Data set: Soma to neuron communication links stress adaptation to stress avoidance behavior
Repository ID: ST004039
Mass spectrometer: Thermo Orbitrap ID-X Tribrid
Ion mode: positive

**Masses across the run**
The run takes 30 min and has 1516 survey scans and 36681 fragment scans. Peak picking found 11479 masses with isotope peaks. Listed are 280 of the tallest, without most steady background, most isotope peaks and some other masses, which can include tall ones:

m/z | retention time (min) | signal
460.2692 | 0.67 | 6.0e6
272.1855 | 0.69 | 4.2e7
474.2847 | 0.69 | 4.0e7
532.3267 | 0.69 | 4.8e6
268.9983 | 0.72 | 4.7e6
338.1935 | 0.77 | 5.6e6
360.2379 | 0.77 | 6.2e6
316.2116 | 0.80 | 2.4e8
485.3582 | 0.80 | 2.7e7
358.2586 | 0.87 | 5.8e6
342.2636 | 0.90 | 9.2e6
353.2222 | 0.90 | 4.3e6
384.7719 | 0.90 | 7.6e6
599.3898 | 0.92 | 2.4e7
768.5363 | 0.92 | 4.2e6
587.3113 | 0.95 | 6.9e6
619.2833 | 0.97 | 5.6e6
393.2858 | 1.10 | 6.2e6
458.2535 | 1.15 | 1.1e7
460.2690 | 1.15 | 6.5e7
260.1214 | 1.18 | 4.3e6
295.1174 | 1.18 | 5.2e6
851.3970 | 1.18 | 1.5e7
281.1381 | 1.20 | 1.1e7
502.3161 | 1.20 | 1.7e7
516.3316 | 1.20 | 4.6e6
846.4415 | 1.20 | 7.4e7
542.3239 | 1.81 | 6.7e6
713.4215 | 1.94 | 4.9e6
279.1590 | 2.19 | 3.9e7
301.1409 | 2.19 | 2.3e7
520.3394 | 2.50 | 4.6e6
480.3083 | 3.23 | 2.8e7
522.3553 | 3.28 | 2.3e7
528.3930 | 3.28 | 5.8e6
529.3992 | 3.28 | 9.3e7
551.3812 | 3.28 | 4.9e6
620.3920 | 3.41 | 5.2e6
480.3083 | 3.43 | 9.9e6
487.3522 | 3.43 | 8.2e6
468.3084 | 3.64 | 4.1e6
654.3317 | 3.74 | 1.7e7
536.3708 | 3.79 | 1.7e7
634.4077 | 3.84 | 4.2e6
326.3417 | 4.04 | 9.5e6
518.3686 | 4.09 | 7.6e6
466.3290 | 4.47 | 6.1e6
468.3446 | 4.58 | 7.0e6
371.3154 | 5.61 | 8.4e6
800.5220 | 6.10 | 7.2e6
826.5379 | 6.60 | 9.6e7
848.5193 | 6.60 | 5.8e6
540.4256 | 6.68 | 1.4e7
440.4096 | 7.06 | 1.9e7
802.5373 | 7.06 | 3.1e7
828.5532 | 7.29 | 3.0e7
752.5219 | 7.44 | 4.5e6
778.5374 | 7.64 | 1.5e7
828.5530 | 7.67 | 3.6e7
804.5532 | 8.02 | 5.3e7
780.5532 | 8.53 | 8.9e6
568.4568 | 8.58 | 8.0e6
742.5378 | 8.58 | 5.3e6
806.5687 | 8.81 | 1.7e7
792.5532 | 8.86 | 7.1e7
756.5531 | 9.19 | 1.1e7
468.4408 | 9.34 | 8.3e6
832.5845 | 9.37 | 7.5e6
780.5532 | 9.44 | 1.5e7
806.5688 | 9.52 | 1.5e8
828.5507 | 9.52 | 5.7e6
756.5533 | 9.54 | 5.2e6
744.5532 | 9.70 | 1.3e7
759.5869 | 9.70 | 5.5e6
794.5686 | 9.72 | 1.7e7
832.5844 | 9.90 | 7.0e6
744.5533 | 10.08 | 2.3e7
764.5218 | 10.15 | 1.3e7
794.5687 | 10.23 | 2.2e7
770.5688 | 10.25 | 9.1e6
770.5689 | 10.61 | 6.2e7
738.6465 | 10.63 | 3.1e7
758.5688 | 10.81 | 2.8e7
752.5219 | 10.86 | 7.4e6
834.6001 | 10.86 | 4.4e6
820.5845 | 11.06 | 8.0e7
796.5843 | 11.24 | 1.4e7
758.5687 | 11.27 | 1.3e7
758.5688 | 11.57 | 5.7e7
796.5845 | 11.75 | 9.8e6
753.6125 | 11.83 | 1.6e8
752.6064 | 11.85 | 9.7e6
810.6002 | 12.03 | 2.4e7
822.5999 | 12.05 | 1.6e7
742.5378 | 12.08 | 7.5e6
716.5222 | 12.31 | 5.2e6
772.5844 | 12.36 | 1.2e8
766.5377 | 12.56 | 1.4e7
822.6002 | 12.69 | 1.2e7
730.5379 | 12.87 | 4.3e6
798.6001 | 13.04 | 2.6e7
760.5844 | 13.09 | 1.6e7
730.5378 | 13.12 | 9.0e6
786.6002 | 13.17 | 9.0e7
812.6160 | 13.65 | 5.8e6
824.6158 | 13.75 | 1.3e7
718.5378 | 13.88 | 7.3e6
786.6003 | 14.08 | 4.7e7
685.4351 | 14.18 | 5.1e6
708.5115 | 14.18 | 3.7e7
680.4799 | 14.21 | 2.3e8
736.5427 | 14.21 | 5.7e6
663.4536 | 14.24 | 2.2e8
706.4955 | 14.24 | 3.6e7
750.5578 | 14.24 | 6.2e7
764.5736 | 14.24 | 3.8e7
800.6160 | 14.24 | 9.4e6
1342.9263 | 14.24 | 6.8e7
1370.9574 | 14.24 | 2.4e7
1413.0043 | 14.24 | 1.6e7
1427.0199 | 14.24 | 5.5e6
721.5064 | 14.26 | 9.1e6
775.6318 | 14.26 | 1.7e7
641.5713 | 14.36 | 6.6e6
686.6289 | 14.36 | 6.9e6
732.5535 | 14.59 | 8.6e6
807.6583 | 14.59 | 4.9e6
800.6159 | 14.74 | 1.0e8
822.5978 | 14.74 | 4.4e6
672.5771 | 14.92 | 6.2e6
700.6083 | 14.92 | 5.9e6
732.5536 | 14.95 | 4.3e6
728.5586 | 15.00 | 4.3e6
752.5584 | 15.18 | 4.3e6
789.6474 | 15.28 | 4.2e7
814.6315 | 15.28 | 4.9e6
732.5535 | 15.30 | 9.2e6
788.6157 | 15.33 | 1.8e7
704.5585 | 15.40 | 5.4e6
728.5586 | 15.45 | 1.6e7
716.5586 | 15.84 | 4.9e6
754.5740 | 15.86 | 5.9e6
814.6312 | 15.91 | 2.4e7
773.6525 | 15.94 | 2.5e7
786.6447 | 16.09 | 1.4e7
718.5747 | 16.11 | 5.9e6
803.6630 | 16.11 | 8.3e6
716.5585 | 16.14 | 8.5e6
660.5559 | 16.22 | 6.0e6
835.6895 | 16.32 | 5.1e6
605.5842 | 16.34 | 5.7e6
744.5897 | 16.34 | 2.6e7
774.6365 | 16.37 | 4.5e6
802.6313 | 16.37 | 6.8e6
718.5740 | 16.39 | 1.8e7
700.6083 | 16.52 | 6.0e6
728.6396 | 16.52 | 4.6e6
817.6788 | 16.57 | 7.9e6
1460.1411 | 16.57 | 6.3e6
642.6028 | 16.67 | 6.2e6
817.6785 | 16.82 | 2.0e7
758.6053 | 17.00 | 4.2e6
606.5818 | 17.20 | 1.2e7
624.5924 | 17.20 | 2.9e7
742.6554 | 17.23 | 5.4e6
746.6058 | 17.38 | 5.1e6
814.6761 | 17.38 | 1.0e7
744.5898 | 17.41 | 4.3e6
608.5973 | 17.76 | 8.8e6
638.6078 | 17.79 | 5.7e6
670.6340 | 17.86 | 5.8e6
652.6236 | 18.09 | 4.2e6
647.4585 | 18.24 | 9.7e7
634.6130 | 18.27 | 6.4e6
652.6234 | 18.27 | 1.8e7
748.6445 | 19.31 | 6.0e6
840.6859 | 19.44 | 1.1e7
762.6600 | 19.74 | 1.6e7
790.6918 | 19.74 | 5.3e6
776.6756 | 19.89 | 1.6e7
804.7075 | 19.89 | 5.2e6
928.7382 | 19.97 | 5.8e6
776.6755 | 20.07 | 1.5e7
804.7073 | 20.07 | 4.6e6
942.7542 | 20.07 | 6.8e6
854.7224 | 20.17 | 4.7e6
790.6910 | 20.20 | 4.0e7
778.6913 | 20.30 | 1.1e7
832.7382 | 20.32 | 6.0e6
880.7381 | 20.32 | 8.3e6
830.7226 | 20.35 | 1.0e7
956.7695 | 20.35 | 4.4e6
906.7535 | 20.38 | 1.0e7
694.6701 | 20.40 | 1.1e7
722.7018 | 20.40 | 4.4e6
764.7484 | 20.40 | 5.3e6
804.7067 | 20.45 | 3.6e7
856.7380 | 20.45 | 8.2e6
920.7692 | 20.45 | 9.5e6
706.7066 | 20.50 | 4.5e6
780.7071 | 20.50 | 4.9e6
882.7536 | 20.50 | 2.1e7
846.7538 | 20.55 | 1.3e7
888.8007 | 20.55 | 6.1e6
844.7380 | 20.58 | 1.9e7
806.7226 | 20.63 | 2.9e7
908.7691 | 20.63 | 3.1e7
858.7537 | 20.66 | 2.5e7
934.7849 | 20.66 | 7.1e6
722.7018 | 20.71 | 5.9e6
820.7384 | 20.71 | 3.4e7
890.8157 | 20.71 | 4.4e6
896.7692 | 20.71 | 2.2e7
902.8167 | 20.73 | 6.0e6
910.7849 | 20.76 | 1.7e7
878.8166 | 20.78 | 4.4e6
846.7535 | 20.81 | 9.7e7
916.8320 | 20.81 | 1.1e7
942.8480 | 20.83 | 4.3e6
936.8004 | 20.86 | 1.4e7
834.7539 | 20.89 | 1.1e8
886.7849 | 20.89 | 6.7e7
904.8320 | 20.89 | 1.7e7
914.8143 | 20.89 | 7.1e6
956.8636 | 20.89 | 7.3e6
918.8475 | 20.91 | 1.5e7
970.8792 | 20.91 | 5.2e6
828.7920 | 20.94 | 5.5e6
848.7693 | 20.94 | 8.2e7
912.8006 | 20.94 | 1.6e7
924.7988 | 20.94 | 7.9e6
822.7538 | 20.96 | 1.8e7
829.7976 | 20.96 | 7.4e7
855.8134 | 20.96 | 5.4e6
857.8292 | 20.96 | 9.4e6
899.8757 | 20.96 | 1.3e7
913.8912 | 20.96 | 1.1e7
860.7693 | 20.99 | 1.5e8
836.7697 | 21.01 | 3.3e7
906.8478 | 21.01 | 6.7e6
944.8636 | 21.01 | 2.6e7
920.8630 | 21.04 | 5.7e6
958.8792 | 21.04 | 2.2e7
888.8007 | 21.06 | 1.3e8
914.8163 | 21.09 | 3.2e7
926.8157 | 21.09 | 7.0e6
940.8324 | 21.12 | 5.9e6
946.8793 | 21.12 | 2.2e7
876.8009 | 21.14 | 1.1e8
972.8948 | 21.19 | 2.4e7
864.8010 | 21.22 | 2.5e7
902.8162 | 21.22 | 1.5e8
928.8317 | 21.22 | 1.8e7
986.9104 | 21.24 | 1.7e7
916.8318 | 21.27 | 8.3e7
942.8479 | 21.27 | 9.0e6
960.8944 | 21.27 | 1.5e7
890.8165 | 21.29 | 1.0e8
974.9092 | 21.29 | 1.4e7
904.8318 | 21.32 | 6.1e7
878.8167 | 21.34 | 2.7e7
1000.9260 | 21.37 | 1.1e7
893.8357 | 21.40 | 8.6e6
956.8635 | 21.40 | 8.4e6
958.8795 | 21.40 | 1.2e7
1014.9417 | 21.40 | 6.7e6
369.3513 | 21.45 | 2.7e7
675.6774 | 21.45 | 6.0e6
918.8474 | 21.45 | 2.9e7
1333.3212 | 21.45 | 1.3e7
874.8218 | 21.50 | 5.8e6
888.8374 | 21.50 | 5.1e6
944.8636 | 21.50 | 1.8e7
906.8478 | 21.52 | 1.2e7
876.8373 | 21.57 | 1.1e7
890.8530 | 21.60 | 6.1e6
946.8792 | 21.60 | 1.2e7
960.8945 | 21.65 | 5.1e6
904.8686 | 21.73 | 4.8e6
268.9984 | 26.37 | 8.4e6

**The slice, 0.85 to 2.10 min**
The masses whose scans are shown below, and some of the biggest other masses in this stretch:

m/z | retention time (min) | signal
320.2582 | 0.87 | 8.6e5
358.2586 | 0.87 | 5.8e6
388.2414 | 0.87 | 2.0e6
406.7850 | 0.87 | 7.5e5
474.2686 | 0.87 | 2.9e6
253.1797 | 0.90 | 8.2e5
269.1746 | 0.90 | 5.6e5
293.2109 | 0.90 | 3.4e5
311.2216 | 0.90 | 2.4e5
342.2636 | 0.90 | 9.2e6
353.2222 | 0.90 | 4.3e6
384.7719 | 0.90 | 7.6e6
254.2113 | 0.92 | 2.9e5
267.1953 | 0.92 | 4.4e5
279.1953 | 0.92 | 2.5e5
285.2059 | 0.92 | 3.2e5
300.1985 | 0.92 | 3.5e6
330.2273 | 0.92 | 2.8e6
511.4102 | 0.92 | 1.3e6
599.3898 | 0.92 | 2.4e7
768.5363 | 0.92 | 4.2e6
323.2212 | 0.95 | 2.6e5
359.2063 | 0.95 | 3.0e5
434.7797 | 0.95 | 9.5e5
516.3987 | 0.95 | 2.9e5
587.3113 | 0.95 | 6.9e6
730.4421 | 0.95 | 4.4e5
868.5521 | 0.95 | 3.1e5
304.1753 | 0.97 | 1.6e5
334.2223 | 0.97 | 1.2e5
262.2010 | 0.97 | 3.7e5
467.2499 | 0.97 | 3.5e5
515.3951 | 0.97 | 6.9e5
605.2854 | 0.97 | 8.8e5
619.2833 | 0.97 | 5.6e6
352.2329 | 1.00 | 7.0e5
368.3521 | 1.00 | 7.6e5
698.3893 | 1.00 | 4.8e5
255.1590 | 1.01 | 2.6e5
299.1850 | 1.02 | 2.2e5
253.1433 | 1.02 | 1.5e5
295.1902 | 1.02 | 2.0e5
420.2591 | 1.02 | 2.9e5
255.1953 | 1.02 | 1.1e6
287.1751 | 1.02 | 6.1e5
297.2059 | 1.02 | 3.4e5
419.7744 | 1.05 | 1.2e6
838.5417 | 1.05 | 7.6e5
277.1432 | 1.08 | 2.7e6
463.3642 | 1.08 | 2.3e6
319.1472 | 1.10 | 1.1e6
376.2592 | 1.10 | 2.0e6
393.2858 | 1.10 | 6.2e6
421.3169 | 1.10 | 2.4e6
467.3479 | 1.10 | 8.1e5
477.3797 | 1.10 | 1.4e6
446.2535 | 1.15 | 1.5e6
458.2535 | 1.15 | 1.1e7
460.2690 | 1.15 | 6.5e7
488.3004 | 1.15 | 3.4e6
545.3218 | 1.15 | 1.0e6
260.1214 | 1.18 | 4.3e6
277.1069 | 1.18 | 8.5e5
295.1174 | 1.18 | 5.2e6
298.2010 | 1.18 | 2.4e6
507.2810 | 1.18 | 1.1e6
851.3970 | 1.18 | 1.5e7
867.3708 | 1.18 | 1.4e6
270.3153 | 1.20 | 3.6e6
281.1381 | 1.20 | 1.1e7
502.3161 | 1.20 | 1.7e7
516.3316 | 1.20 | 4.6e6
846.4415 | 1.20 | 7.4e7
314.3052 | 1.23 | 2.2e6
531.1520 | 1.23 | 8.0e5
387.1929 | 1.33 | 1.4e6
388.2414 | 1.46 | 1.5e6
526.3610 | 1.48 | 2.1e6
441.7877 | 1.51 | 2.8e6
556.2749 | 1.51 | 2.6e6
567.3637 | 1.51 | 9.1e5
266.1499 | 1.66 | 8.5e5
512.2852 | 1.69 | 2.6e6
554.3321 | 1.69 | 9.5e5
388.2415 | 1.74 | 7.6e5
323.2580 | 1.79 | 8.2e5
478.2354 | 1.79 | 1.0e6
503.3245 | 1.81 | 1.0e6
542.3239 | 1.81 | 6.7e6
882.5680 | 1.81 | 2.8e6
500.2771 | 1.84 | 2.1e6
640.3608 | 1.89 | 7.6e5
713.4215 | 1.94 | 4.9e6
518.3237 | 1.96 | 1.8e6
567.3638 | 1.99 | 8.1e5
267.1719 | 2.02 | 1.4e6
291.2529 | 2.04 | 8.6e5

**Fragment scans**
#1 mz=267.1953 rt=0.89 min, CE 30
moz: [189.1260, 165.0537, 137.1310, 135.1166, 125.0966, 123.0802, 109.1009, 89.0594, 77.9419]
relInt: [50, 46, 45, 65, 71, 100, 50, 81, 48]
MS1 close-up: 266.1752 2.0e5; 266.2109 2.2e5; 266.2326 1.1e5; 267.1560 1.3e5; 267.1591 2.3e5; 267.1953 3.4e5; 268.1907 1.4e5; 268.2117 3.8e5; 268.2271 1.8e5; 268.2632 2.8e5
The ion is C16H27O3+. Estimated probability 0.95.
Ranked candidates for C16H26O3 [M+H]+: COC(=O)C=C(C)CCC=C(C)CCC1OC1(C)C, p=41% | CC(=O)OC(C)CCC1=C(C)C(=O)CC(C)C1(C)C, p=18% | ethyl 3-oxo-5-(2,6,6-trimethylcyclohexen-1-yl)pentanoate, CCOC(=O)CC(=O)CCC1=C(C)CCCC1(C)C, p=6% | not listed, p=35%
Fragment ions: 135.1166 C10H15+ | 125.0966 C8H13O+ | 123.0802 C8H11O+ | 109.1009 C8H13+

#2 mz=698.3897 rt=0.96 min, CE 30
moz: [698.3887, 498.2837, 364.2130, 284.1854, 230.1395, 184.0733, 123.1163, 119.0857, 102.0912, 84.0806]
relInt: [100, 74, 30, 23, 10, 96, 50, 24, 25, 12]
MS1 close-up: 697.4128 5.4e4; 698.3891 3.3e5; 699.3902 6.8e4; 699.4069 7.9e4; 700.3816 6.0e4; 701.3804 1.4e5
Fragments with one fitting formula: 123.1163 C9H15+, 119.0857 C9H11+, 102.0912 C5H12NO+, 84.0806 C5H10N+. No confident formula. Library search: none.

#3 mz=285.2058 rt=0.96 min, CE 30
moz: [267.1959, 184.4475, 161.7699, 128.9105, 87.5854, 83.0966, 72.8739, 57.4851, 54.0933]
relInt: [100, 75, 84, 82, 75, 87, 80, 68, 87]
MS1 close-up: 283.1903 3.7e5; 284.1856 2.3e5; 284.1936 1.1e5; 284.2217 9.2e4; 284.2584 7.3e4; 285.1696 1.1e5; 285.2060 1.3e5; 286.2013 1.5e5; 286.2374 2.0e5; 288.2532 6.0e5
Best ion formula, uncertain: C16H29O4+. This ion alone may not settle the call. Some main peaks are unassigned, so the spectrum may be mixed.

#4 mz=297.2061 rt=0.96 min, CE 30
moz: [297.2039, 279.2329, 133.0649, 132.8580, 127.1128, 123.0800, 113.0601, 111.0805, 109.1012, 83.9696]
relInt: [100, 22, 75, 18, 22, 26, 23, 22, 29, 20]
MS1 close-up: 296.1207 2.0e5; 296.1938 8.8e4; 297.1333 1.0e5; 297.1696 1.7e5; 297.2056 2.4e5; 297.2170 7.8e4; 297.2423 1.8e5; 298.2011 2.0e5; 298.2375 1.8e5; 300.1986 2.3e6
Best ion formula, uncertain: C17H29O4+. A better scan would help confirm this. Estimated probability 0.76. The spectrum may be mixed.
Ranked candidates for C17H28O4 [M+H]+: 10-Deoxymethynolide, CCC1OC(=O)C(C)C(O)C(C)CC(C)C(=O)C=CC1C, p=22% | CC1CCC2C(C)C(C)OC3COC4(C)CCC1C32OO4, p=7% | CCCC1C(=O)C(C(=O)OC)C(C(C)C)C(C(C)C)C1=O, p=3% | not listed, p=68%
Fragment ions: 297.2039 precursor | 133.0649 C9H9O+ | 123.0800 C8H11O+ | 113.0601 C6H9O2+ | 111.0805 C7H11O+ | 109.1012 C8H13+

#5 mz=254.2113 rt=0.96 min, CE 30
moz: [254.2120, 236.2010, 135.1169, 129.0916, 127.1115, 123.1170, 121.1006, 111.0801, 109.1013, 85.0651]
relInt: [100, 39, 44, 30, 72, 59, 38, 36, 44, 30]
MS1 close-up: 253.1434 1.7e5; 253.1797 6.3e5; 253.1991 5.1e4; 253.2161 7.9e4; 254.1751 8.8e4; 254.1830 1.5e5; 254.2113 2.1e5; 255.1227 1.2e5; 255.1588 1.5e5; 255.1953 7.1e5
Best ion formula, uncertain: C15H28NO2+. Estimated probability 0.82. The spectrum may be mixed.
Fragment ions: 254.2120 precursor | 236.2010 C15H26NO+ (H2O lost) | 135.1169 C10H15+ | 129.0916 C7H13O2+ | 127.1115 C8H15O+ | 123.1170 C9H15+ | 121.1006 C9H13+ | 111.0801 C7H11O+ | 109.1013 C8H13+ | 85.0651 C5H9O+

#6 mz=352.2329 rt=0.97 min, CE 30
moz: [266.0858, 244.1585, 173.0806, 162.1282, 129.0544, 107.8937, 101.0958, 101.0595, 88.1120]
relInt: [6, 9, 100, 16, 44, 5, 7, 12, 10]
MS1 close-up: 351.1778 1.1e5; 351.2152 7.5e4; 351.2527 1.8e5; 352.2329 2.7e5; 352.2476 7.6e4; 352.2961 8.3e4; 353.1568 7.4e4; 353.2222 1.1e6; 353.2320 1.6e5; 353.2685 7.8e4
Tentatively 6-[2-[2-(2-butoxyethoxy)ethoxy]ethoxy]-6-oxohexanoic acid, CCCCOCCOCCOCCOC(=O)CCCCC(=O)O (C16H30O7, [M+NH4]+). Estimated probability 0.55.
Ranked candidates for C16H30O7 [M+NH4]+: 6-[2-[2-(2-butoxyethoxy)ethoxy]ethoxy]-6-oxohexanoic acid, CCCCOCCOCCOCCOC(=O)CCCCC(=O)O, p=55% | not listed, p=45%
Fragment ions: 173.0806 C8H13O4+ | 162.1282 C11H16N+ | 129.0544 C6H9O3+ | 101.0958 C6H13O+ | 101.0595 C5H9O2+

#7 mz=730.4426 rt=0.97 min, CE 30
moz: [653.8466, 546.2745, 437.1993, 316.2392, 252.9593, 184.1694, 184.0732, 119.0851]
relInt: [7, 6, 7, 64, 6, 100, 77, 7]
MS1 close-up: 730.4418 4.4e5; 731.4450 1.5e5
The ion is best explained as C41H65NO8P+.
Fragment ions: 184.1694 C11H22NO+ | 184.0732 C5H15NO4P+ | 119.0851 C9H11+

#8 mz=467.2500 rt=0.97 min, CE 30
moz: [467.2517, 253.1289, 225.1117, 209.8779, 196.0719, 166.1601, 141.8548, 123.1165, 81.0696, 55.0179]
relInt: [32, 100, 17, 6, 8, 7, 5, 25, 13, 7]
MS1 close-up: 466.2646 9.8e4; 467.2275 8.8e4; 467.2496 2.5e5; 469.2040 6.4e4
Fragments with one fitting formula: 123.1165 C9H15+, 81.0696 C6H9+, 55.0179 C3H3O+. Candidate ion formulas, none certain: C22H35N4O7+ 0.28. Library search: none.

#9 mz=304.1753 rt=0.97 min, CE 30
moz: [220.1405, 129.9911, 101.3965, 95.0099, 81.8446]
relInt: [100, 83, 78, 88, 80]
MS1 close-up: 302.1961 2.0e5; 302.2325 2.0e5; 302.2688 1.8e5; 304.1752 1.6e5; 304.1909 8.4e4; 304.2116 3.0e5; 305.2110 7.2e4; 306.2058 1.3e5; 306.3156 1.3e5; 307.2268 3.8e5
Best ion formula, uncertain: C14H26NO6+. A better scan would help confirm this. Some main peaks are unassigned, so the spectrum may be mixed. The spectrum may be mixed.

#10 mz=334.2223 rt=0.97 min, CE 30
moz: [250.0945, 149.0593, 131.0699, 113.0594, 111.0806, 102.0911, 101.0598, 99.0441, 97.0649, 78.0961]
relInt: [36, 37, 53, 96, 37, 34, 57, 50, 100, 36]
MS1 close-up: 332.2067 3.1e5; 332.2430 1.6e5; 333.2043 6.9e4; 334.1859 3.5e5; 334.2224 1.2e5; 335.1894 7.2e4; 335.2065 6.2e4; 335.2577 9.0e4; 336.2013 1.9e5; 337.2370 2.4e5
Best ion formula, uncertain: C16H32NO6+. Estimated probability 0.69. The spectrum may be mixed.
Fragment ions: 149.0593 C9H9O2+ | 131.0699 C6H11O3+ | 113.0594 C6H9O2+ | 111.0806 C7H11O+ | 102.0911 C5H12NO+ | 101.0598 C5H9O2+ | 99.0441 C5H7O2+ | 97.0649 C6H9O+

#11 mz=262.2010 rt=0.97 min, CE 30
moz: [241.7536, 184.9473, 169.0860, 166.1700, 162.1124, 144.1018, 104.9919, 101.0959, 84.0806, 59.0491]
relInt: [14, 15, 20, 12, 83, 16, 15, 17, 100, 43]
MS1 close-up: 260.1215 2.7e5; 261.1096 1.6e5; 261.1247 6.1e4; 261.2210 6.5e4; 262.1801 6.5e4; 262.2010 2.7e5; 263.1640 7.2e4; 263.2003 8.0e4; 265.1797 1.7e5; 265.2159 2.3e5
Best ion formula, uncertain: C13H28NO4+. Estimated probability 0.81.
Fragment ions: 162.1124 C7H16NO3+ | 144.1018 C7H14NO2+ | 101.0959 C6H13O+ | 84.0806 C5H10N+ | 59.0491 C3H7O+

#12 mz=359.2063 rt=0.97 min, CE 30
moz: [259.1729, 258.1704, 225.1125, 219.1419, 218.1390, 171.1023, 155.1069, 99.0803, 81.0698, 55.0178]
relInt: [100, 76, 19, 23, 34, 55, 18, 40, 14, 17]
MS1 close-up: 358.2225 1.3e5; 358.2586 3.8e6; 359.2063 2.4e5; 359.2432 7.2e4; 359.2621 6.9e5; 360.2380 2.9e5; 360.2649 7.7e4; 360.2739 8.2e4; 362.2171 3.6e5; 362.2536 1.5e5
Best ion formula, uncertain: C18H31O7+. This ion alone may not settle the call. The spectrum may be mixed.

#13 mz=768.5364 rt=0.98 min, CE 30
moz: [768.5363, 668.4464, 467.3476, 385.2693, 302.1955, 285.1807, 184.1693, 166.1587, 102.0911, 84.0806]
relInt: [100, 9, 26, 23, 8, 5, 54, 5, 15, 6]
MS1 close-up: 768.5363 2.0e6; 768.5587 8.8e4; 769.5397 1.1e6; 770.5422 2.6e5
Best ion formula, uncertain: C42H70N7O6+. This ion alone may not settle the call. Estimated probability 0.58.
Fragment ions: 768.5363 precursor | 668.4464 C36H58N7O5+ | 302.1955 C15H28NO5+ | 285.1807 C14H25N2O4+ | 184.1693 C11H22NO+ | 166.1587 C11H20N+ | 102.0911 C5H12NO+ | 84.0806 C5H10N+

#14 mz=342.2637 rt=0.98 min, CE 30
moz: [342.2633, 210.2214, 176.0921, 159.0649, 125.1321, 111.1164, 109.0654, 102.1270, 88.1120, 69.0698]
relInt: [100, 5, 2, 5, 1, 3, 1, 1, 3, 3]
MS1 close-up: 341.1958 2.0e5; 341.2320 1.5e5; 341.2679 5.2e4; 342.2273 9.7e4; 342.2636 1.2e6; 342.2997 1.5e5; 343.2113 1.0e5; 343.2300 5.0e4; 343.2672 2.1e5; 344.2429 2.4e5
The ion is C19H36NO4+. Estimated probability 0.97.
Fragment ions: 342.2633 precursor | 210.2214 C14H28N+ | 176.0921 C7H14NO4+ | 159.0649 C7H11O4+ | 125.1321 C9H17+ | 111.1164 C8H15+ | 109.0654 C7H9O+ | 102.1270 C6H16N+ | 88.1120 C5H14N+ | 69.0698 C5H9+

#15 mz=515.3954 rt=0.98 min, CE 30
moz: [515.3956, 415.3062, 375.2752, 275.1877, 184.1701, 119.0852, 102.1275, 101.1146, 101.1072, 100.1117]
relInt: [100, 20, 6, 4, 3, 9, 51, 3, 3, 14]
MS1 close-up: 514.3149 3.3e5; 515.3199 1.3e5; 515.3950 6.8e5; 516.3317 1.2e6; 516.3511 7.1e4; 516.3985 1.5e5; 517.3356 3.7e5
Candidate ion formulas, none certain: C30H51N4O3+ 0.82. Top candidate: [M+H]+ of C30H50N4O3. Under C30H51N4O3+: assigned product ions: 415.3062 C24H39N4O2+, 375.2752 C21H35N4O2+, 184.1701 C11H22NO+, 119.0852 C9H11+, 102.1275 C6H16N+, 101.1072 C5H13N2+, 100.1117 C6H14N+. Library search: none.

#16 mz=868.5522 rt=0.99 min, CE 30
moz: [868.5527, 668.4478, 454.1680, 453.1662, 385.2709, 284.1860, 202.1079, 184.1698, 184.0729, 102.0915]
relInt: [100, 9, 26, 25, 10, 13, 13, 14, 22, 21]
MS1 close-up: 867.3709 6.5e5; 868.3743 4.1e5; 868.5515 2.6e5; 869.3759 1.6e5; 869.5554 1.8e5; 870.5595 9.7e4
Fragments with one fitting formula: 102.0915 C5H12NO+. No confident formula. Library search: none. The spectrum may be mixed.

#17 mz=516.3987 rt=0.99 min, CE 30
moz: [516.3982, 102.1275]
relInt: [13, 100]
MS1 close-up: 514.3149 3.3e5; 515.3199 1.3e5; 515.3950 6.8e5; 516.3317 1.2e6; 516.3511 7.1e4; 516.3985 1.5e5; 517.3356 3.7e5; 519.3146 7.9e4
Best ion formula, uncertain: C27H54N3O6+. This ion alone may not settle the call. Estimated probability 0.82. The spectrum may be mixed.
Fragment ions: 516.3982 precursor | 102.1275 C6H16N+

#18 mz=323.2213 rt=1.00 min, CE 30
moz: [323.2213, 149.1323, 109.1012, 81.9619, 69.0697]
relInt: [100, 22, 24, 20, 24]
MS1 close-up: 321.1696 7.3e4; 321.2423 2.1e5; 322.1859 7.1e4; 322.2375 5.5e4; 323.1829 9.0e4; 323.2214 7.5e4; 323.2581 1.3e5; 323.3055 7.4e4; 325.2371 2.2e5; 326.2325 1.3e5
C19H31O4+; most likely C19H30O4 as [M+H]+. No structure assigned. Estimated probability 0.71. The spectrum may be mixed.
Ranked candidates for C19H30O4 [M+H]+: CC(C)=CCCC(C)=CCCC(C)=CCOC(=O)CCC(=O)O, p=47% | CCC(C)C(=O)OCCC(=O)OC1(C)C2CC3CC(C2)CC1C3, p=4% | not listed, p=49%
Fragment ions: 323.2213 precursor | 149.1323 C11H17+ | 109.1012 C8H13+ | 69.0697 C5H9+

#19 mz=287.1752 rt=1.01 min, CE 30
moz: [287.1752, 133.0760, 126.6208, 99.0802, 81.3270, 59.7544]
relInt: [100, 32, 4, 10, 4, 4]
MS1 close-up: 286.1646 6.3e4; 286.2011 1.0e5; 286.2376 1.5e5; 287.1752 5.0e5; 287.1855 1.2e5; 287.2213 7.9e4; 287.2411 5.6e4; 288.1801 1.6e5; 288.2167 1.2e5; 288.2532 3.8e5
Best ion formula, uncertain: C17H23N2O2+. Estimated probability 0.59.
Ranked candidates for C17H22N2O2 [M+H]+: Cc1nc2ccccc2n1CC1COC2(CCCCC2)O1 (in silico), p=16% | not listed, p=84%
Fragment ions: 287.1752 precursor | 133.0760 C8H9N2+ | 99.0802 C6H11O+

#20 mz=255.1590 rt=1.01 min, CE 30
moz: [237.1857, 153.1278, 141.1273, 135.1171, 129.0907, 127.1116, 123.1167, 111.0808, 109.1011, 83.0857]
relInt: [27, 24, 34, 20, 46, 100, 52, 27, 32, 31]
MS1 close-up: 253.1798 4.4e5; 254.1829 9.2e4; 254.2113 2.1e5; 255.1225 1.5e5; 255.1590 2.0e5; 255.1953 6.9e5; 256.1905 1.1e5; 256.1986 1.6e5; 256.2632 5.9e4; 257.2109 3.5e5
C14H23O4+; most likely C14H22O4 as [M+H]+. No structure assigned. Estimated probability 0.84. The spectrum may be mixed.
Fragment ions: 153.1278 C10H17O+ | 141.1273 C9H17O+ | 135.1171 C10H15+ | 129.0907 C7H13O2+ | 127.1116 C8H15O+ | 123.1167 C9H15+ | 111.0808 C7H11O+ | 109.1011 C8H13+ | 83.0857 C6H11+

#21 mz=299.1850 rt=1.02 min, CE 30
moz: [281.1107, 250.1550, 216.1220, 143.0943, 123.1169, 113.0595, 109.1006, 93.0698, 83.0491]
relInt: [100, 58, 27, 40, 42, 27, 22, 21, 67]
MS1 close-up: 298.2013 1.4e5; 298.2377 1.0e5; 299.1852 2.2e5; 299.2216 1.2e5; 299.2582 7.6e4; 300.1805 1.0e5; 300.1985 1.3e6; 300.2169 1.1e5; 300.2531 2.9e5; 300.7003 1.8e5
Best ion formula, uncertain: C16H27O5+. This ion alone may not settle the call. Estimated probability 0.82. The spectrum may be mixed.
Fragment ions: 250.1550 C15H22O3+• | 123.1169 C9H15+ | 113.0595 C6H9O2+ | 109.1006 C8H13+ | 93.0698 C7H9+ | 83.0491 C5H7O+

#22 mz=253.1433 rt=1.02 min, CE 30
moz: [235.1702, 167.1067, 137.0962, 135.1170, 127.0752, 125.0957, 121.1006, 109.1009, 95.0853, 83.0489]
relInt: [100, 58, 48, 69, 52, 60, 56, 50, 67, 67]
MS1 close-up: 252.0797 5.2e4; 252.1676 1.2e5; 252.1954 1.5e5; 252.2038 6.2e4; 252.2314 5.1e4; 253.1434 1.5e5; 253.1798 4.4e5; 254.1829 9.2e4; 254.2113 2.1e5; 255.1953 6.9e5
Best ion formula, uncertain: C14H21O4+. Estimated probability 0.75. The spectrum may be mixed.
Fragment ions: 167.1067 C10H15O2+ (C4H6O2 lost) | 137.0962 C9H13O+ | 135.1170 C10H15+ | 127.0752 C7H11O2+ | 125.0957 C8H13O+ | 121.1006 C9H13+ | 109.1009 C8H13+ | 95.0853 C7H11+ | 83.0489 C5H7O+

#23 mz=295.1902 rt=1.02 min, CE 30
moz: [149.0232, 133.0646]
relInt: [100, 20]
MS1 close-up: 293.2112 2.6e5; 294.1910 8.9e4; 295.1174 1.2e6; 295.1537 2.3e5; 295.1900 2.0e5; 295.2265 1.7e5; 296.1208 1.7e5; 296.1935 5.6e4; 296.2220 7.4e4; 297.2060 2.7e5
Best ion formula, uncertain: C17H27O4+. A better scan would help confirm this. Estimated probability 0.73. The spectrum may be mixed.
Fragment ions: 149.0232 C8H5O3+ | 133.0646 C9H9O+

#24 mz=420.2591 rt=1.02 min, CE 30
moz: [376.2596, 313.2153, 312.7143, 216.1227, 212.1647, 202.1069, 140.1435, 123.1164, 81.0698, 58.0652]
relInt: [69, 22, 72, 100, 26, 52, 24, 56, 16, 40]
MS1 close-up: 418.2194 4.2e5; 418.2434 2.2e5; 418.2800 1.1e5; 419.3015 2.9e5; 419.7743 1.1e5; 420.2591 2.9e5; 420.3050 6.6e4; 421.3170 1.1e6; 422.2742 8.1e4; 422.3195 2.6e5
Fragments with one fitting formula: 140.1435 C9H18N+, 123.1164 C9H15+, 81.0698 C6H9+, 58.0652 C3H8N+. No confident formula. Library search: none.

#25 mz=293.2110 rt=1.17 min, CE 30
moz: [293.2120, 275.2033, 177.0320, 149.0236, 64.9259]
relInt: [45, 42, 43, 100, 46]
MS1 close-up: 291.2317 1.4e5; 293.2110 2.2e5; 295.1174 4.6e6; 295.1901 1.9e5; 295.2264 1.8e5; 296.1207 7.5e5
Best ion formula, uncertain: C18H29O3+. A better scan would help confirm this.

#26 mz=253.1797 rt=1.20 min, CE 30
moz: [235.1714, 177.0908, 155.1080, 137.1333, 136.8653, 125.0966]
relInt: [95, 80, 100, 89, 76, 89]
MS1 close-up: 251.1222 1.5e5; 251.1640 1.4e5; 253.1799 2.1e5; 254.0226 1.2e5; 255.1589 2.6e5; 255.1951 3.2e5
The ion is C15H25O3+. A better scan would help confirm this.

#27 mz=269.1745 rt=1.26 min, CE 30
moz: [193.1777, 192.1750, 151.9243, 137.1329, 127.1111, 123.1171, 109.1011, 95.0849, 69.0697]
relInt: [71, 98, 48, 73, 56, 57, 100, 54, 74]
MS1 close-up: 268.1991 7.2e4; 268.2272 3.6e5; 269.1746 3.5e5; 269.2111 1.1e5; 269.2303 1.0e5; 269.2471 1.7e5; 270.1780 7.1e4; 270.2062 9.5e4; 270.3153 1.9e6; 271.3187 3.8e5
Best ion formula, uncertain: C15H25O4+. Estimated probability 0.65. The spectrum may be mixed.
Fragment ions: 137.1329 C10H17+ | 127.1111 C8H15O+ | 123.1171 C9H15+ | 109.1011 C8H13+ | 95.0849 C7H11+ | 69.0697 C5H9+

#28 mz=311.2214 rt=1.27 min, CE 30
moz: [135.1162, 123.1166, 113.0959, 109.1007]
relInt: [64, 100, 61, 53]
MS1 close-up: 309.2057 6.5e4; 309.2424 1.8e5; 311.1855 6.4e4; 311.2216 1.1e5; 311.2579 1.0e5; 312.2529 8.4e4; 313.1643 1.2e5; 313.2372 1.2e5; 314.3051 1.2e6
The ion is C18H31O4+. Estimated probability 0.91.
Fragment ions: 135.1162 C10H15+ | 123.1166 C9H15+ | 113.0959 C7H13O+ | 109.1007 C8H13+

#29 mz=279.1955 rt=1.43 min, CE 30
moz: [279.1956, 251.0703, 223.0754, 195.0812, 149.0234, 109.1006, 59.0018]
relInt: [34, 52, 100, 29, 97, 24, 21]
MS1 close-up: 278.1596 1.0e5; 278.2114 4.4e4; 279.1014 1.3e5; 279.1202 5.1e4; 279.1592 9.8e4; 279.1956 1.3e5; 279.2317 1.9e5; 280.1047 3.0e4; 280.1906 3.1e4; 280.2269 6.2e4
Best ion formula, uncertain: C17H27O3+. A better scan would help confirm this. The spectrum may be mixed.

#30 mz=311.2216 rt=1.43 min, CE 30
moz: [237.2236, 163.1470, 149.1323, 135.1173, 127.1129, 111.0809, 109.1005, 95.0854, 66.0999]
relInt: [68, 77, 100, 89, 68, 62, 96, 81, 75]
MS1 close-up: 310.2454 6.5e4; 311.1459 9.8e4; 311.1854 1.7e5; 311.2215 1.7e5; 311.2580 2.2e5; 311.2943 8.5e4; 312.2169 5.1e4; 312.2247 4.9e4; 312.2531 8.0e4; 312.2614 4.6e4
Best ion formula, uncertain: C18H31O4+. Estimated probability 0.87. The spectrum may be mixed.
Ranked candidates for C18H30O4 [M+H]+: CC(C)=CCCC(C)=CCCC(C)=CCOC(=O)C(O)CO, p=10% | not listed, p=90%
Fragment ions: 163.1470 C12H19+ | 149.1323 C11H17+ | 135.1173 C10H15+ | 111.0809 C7H11O+ | 109.1005 C8H13+ | 95.0854 C7H11+

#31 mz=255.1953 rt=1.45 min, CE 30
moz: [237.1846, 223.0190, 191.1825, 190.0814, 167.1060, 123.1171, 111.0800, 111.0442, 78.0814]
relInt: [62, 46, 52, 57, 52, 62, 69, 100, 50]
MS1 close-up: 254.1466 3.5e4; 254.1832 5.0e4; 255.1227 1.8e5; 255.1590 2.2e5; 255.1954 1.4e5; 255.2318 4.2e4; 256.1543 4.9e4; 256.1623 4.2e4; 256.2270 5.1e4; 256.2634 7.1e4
The ion is C15H27O3+. Estimated probability 0.93.
Ranked candidates for C15H26O3 [M+H]+: Diaporol I, CC1(C)CCCC2(C)C1CCC(C)(O)C2C(=O)O, p=9% | Drim-8-en-6beta,7beta,11-triol, CC1=C(CO)C2(C)CCCC(C)(C)C2C(O)C1O, p=3% | CCCCCCC12OC1(C(=O)O)CCCC2CC, p=3% | not listed, p=85%
Fragment ions: 237.1846 C15H25O2+ (H2O lost) | 167.1060 C10H15O2+ (C5H12O lost) | 123.1171 C9H15+ | 111.0800 C7H11O+ | 111.0442 C6H7O2+

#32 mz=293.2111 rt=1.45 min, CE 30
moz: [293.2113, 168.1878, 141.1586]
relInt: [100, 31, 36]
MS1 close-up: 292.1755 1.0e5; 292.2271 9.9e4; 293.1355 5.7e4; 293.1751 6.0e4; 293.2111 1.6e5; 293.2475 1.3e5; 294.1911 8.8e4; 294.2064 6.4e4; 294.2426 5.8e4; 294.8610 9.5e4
Best ion formula, uncertain: C18H29O3+. A better scan would help confirm this. The spectrum may be mixed.

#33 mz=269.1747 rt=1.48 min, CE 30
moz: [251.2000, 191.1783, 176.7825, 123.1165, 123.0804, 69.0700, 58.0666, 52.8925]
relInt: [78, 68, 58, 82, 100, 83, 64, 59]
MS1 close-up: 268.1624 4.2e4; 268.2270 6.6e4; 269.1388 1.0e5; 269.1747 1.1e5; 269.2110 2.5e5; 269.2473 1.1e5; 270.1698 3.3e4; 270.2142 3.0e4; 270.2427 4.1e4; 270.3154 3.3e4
Best ion formula, uncertain: C15H25O4+. Estimated probability 0.59. The spectrum may be mixed.
Fragment ions: 191.1783 C14H23+ (CH2O4 lost) | 123.1165 C9H15+ | 123.0804 C8H11O+ | 69.0700 C5H9+

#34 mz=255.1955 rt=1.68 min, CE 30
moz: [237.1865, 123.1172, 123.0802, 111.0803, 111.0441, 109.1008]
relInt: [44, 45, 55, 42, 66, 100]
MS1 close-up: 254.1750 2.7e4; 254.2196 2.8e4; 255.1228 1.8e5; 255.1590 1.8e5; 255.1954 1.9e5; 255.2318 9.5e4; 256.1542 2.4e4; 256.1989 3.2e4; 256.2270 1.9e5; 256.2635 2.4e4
C15H27O3+; most likely C15H26O3 as [M+H]+. No structure assigned. Estimated probability 0.84. The spectrum may be mixed.
Fragment ions: 123.1172 C9H15+ | 123.0802 C8H11O+ | 111.0803 C7H11O+ | 111.0441 C6H7O2+ | 109.1008 C8H13+

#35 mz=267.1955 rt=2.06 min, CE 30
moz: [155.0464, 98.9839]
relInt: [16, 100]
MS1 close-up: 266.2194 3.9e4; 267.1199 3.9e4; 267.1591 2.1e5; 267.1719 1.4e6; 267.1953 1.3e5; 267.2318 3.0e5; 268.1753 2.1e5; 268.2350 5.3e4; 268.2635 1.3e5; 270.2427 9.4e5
The ion is C16H27O3+. A better scan would help confirm this. Some main peaks are unassigned, so the spectrum may be mixed. The spectrum may be mixed.

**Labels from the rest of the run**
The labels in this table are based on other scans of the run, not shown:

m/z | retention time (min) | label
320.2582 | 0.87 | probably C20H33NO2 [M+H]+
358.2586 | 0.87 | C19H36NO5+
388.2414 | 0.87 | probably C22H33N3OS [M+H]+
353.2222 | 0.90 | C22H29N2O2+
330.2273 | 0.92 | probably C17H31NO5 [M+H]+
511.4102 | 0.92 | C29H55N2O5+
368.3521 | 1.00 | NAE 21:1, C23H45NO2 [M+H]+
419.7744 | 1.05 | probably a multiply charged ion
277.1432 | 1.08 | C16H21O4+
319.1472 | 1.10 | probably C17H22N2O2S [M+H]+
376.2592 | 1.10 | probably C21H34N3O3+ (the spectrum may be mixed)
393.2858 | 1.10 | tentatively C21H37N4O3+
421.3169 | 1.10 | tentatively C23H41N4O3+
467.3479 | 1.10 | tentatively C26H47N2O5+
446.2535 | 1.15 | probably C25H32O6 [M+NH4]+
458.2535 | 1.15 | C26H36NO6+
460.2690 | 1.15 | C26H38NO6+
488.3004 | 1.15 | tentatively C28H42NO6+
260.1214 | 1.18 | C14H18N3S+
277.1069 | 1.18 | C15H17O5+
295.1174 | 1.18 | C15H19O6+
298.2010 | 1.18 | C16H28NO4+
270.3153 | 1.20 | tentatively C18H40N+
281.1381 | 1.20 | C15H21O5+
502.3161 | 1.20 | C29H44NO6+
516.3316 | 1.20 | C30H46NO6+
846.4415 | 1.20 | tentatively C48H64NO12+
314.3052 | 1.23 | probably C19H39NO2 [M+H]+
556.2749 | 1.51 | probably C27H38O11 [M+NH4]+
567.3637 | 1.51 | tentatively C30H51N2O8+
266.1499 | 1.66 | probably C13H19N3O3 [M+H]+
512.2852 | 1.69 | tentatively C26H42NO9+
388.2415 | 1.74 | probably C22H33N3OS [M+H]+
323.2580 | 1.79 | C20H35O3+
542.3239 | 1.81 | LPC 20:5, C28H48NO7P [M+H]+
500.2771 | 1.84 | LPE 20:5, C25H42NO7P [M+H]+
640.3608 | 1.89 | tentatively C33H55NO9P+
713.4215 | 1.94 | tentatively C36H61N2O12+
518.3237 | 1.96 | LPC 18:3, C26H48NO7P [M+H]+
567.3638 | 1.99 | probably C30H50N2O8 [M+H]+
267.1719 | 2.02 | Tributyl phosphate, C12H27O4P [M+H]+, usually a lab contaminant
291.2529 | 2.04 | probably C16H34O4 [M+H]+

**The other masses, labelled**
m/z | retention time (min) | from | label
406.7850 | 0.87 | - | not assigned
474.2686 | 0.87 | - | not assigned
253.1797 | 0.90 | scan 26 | probably C15H25O3+
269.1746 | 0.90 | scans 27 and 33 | tentatively C15H25O4+ (the spectrum may be mixed)
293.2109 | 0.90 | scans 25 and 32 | tentatively C18H29O3+
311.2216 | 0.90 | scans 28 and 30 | C18H31O4+
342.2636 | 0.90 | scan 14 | C19H36NO4+
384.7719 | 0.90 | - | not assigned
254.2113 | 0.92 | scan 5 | tentatively C15H28NO2+ (the spectrum may be mixed)
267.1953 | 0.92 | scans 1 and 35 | C16H27O3+
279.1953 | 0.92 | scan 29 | tentatively C17H27O3+ (the spectrum may be mixed)
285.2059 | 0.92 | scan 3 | tentatively C16H29O4+ (the spectrum may be mixed)
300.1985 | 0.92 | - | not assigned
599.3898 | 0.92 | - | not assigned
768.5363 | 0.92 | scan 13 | tentatively C42H70N7O6+
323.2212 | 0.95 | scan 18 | probably C19H30O4 [M+H]+ (the spectrum may be mixed)
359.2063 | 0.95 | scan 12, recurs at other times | tentatively C18H31O7+ (the spectrum may be mixed) (perhaps background, or a peak's tail)
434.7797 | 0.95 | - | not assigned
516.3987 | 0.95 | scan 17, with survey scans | probably an isotope peak of 515.3951, and not the ion that its scan alone suggests
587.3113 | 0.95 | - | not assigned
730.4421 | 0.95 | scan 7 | C41H65NO8P+
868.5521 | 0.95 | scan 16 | not assigned
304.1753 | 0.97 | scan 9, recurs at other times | tentatively C14H26NO6+ (the spectrum may be mixed) (perhaps background, or a peak's tail)
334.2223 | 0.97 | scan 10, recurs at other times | tentatively C16H32NO6+ (the spectrum may be mixed) (perhaps background, or a peak's tail)
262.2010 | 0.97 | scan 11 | tentatively C13H28NO4+
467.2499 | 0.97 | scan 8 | not assigned
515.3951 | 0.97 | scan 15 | not assigned
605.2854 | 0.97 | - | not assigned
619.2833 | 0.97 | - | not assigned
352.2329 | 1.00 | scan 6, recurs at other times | tentatively 6-[2-[2-(2-butoxyethoxy)ethoxy]ethoxy]-6-oxohexanoic acid, C16H30O7 [M+NH4]+, usually a lab contaminant (perhaps background, or a peak's tail)
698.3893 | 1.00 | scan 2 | not assigned
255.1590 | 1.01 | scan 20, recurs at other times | probably C14H22O4 [M+H]+ (the spectrum may be mixed) (perhaps background, or a peak's tail)
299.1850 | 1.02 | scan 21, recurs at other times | tentatively C16H27O5+ (the spectrum may be mixed) (perhaps background, or a peak's tail)
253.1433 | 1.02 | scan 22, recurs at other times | tentatively C14H21O4+ (the spectrum may be mixed) (perhaps background, or a peak's tail)
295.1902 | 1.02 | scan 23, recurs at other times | tentatively C17H27O4+ (the spectrum may be mixed) (perhaps background, or a peak's tail)
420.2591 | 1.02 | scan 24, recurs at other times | not assigned (perhaps background, or a peak's tail)
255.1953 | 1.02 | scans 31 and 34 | probably C15H26O3 [M+H]+ (the spectrum may be mixed)
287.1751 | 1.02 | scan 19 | tentatively C17H23N2O2+
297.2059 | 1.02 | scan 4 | tentatively C17H29O4+ (the spectrum may be mixed)
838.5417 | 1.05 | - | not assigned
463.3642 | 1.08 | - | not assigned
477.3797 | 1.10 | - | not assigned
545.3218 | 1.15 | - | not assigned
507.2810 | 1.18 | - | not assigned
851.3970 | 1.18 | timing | probably [M+Na]+ of the molecule that gives 846.4415 (tentatively C48H60O12)
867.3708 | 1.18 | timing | probably [M+K]+ of the molecule that gives 846.4415 (tentatively C48H60O12)
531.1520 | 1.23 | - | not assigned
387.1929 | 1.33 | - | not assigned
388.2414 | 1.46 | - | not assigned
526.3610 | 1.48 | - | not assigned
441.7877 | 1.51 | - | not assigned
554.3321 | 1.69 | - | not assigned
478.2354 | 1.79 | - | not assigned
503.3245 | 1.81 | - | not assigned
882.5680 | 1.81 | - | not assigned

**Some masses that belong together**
- At 1.20 min, 3 masses probably come from one molecule, C48H60O12: 846.4415 [M+NH4]+, 851.3970 [M+Na]+ and 867.3708 [M+K]+.